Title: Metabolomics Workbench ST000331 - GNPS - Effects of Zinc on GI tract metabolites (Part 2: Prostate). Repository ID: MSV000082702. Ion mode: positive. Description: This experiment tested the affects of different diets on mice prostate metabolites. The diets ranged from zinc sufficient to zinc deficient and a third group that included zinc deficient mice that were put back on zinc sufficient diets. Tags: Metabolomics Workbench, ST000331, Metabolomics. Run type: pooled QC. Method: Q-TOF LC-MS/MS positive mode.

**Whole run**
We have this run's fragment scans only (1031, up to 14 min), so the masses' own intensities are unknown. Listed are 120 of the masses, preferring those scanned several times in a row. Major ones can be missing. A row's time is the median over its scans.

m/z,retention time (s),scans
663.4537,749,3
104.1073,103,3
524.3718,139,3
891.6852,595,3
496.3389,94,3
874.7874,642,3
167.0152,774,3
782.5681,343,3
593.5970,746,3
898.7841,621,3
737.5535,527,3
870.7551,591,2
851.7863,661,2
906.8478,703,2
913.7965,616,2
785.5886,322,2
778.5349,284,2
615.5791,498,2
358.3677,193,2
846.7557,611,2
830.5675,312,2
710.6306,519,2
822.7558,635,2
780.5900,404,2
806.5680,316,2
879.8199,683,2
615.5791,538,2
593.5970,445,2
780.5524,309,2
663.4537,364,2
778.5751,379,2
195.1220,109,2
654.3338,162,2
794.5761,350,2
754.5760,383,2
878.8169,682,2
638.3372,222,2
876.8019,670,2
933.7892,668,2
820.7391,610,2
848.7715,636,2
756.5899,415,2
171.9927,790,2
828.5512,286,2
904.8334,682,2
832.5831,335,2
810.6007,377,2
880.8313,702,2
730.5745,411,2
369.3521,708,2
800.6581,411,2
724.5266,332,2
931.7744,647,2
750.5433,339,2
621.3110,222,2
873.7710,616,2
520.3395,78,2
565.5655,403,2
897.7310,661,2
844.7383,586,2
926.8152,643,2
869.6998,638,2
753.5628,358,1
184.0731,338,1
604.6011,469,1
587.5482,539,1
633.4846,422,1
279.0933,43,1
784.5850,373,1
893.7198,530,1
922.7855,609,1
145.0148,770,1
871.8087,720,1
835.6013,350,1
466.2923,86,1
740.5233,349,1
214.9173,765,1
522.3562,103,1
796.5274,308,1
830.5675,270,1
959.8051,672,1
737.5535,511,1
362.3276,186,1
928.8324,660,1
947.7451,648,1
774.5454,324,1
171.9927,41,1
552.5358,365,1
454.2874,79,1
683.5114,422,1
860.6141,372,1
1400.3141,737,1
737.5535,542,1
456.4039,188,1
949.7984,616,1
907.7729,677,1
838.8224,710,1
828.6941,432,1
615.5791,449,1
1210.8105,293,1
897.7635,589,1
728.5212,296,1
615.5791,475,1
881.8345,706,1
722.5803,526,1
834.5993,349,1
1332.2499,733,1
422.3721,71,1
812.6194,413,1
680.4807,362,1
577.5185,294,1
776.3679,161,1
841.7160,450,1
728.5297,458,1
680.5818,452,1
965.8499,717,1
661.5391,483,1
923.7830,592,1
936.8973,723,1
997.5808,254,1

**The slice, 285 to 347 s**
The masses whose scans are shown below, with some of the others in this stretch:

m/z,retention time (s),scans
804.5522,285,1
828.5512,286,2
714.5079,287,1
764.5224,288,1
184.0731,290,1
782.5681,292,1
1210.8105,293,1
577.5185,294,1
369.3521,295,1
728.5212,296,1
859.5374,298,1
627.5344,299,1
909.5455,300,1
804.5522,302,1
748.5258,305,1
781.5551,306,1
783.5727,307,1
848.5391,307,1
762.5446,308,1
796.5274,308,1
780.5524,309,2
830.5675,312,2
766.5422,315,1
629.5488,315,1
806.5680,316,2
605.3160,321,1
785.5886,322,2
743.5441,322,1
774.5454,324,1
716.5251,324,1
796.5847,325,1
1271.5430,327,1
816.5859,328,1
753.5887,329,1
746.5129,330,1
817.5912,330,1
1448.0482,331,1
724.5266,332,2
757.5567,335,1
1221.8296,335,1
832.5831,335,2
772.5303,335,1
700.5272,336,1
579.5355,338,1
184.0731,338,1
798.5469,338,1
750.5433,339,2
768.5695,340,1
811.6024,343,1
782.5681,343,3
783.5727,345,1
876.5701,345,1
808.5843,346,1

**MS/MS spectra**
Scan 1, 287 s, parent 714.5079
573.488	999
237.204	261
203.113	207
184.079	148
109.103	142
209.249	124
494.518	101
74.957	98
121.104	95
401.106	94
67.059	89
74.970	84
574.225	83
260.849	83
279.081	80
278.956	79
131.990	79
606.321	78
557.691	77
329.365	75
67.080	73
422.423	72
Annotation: Tentative composition C39H73NO8P+.
Peaks: 573.488 C37H65O4+

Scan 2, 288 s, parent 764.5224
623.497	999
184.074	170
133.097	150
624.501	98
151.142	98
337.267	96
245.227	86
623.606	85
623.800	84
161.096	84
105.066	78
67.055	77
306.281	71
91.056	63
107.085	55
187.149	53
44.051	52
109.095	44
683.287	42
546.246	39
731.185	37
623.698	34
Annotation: Tentative composition C43H75NO8P+.

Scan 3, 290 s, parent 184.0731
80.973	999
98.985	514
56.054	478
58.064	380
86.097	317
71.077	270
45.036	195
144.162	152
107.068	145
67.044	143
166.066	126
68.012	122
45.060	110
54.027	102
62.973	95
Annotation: Tentative composition C5H15NO4P+. Possibly formed in the source.

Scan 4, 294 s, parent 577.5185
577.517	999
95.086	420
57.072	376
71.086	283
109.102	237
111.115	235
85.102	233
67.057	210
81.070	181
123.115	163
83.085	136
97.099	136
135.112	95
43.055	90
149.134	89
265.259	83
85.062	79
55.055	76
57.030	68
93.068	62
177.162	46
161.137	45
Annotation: Tentative composition C37H69O4+. This spectrum alone may not be enough to confirm it.

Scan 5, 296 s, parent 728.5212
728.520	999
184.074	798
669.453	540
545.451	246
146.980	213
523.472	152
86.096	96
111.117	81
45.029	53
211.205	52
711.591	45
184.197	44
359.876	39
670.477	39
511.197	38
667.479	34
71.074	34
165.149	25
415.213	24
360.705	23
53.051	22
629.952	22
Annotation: Tentative composition C38H76NNaO8P+. Likely class: Glycerophospholipids.
Peaks: 86.096 C5H12N+; 111.117 C8H15+; 211.205 C14H27O+; 523.472 C33H63O4+; 670.477 C35H70NNaO7P+ loss of C3H6O; 728.520 precursor

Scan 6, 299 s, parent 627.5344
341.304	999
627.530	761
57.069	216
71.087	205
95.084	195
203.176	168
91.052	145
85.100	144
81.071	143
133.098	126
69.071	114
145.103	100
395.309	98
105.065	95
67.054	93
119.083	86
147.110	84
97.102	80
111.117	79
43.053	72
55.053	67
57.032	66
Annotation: Not annotated.

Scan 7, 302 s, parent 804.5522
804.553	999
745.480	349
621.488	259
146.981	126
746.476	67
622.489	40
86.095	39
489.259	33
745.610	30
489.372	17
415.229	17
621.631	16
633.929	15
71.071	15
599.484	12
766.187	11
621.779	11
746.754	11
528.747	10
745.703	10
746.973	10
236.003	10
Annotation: Probably PC O-36:5;O, C44H80NO8P, as [M+Na]+.
Peaks: 489.259 C22H43NaO8P+; 621.488 C41H65O4+; 745.480 C41H71NaO8P+ loss of C3H9N; 804.553 precursor

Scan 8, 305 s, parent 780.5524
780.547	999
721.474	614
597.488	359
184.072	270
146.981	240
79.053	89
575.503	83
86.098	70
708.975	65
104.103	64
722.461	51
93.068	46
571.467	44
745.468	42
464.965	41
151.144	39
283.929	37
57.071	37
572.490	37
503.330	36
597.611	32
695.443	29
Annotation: Tentative composition C42H80NNaO8P+. A better scan would help confirm this.

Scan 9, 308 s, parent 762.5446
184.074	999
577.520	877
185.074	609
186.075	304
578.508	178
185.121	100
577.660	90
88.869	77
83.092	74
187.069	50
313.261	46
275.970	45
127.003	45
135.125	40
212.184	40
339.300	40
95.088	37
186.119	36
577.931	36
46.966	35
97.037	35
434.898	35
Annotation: Lipid: PC O-36:7 (C44H76NO7P, [M+H]+).
Peaks: 127.003 C5H3O4+; 184.074 C5H15NO4P+; 577.520 C37H69O4+

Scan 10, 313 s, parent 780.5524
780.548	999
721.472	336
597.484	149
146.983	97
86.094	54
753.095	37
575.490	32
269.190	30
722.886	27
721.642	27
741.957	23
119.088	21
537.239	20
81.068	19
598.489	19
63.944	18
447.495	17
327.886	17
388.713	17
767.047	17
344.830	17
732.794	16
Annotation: Tentative composition C42H80NNaO8P+.

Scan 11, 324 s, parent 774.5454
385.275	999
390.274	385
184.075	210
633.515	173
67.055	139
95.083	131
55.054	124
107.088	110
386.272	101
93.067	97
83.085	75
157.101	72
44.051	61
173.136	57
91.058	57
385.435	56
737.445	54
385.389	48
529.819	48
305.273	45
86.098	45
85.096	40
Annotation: Ion formula C45H77NO7P+; adduct and structure open. Likely class: Glycerophospholipids.
Peaks: 55.054 C4H7+; 67.055 C5H7+; 83.085 C6H11+; 157.101 C12H13+; 184.075 C12H10NO+; 385.275 C28H35N+•

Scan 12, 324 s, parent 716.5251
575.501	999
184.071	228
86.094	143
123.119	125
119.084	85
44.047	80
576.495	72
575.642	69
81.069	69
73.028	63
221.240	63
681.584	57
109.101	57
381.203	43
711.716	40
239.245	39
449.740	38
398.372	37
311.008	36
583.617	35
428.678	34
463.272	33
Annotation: Ion formula C39H75NO8P+; adduct and structure open.

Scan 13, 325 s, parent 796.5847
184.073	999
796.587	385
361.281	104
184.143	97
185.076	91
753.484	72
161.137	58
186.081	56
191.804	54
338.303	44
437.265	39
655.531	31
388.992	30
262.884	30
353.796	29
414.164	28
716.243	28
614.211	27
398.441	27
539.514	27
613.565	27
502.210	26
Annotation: Level 4: C45H83NO8P+.
Peaks: 184.073 C5H15NO4P+; 796.587 precursor

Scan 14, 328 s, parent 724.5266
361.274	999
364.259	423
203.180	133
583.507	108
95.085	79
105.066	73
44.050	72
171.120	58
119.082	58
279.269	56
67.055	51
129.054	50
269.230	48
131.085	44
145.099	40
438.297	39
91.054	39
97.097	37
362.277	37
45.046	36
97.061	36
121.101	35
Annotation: Ion formula C41H75NO7P+; adduct and structure open. Likely class: Glycerophospholipids.
Peaks: 44.050 C2H6N+; 67.055 C5H7+; 95.085 C7H11+; 129.054 C6H9O3+; 131.085 C10H11+; 203.180 C15H23+; 279.269 C19H35O+; 361.274 C23H37O3+; 583.507 C39H67O3+

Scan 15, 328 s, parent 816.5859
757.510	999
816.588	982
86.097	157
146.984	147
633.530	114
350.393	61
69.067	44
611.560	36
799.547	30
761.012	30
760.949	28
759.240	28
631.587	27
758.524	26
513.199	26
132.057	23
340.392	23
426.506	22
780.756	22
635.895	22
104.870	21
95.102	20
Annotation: Losses from the precursor: C3H9N to 757.510.

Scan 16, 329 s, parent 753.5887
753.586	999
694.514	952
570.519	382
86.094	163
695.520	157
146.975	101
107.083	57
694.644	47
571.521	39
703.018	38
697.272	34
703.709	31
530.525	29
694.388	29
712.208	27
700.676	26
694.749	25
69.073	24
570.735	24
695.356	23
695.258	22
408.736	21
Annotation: Probably SM 36:1;O2, C41H83N2O6P, as [M+Na]+.
Peaks: 694.514 C38H74NNaO6P+ loss of C3H9N; 753.586 precursor

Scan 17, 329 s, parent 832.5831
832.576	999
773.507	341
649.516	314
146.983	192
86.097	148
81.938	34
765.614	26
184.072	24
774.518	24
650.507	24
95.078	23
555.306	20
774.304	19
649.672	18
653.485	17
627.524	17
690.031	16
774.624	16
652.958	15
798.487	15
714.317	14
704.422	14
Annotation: Losses from the precursor: C3H9N to 773.507.

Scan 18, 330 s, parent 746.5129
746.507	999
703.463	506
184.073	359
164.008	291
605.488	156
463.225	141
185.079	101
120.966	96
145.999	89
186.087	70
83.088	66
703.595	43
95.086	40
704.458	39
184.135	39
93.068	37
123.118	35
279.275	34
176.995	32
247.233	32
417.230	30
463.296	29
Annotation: Tentative composition C41H74NNaO7P+. Another ion of the same compound would help confirm this.

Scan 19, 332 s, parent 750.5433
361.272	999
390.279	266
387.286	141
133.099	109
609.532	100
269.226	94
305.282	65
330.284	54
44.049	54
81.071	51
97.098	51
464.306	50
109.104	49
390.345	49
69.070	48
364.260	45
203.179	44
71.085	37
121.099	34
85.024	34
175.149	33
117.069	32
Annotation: Ion formula C43H77NO7P+; adduct and structure open.

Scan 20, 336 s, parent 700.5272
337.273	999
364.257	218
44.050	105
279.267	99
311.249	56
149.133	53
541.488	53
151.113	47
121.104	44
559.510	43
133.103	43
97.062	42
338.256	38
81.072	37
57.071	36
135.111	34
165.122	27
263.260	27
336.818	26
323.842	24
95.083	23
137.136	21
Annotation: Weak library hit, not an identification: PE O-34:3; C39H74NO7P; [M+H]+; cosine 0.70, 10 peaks.

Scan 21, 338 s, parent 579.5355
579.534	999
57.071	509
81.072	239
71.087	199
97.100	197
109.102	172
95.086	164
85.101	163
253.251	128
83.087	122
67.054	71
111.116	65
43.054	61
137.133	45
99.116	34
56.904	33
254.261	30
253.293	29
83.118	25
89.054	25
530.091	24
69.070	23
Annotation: Unassigned.

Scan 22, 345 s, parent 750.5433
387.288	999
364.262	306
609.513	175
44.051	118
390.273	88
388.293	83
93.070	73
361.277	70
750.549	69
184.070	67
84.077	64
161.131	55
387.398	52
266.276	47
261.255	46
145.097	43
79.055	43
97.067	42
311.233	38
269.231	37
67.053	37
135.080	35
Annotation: Tentative composition C43H77NO7P+.

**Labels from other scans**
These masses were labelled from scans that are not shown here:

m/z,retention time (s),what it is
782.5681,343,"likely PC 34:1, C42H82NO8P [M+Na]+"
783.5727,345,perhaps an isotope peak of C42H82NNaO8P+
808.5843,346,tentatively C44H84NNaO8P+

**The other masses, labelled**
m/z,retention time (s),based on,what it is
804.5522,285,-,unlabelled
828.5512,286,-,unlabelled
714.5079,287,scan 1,tentatively C39H73NO8P+
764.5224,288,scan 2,tentatively C43H75NO8P+
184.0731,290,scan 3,tentatively C5H15NO4P+
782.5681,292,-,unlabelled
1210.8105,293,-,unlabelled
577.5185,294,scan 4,tentatively C37H69O4+
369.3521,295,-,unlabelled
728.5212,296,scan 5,tentatively C38H76NNaO8P+
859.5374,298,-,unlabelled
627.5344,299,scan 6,unlabelled
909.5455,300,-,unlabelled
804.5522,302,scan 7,"likely PC O-36:5;O, C44H80NO8P [M+Na]+"
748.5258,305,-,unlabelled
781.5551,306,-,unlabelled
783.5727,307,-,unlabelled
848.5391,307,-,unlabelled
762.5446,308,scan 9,"PC O-36:7, C44H76NO7P [M+H]+"
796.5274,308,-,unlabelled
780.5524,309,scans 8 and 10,tentatively C42H80NNaO8P+
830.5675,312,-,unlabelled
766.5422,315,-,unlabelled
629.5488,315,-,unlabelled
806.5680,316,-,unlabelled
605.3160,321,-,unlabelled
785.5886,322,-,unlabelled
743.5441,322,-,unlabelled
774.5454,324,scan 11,C45H77NO7P+
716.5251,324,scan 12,probably C39H75NO8P+
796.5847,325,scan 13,C45H83NO8P+
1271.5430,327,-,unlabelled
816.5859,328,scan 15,unlabelled
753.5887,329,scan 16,"likely SM 36:1;O2, C41H83N2O6P [M+Na]+"
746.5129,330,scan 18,tentatively C41H74NNaO7P+
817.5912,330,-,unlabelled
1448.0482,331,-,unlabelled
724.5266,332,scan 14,C41H75NO7P+
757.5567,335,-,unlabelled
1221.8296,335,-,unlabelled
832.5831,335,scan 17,unlabelled
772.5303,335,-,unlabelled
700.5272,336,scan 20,unlabelled
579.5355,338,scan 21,unlabelled
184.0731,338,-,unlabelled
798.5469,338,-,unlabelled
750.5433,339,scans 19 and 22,probably C43H77NO7P+
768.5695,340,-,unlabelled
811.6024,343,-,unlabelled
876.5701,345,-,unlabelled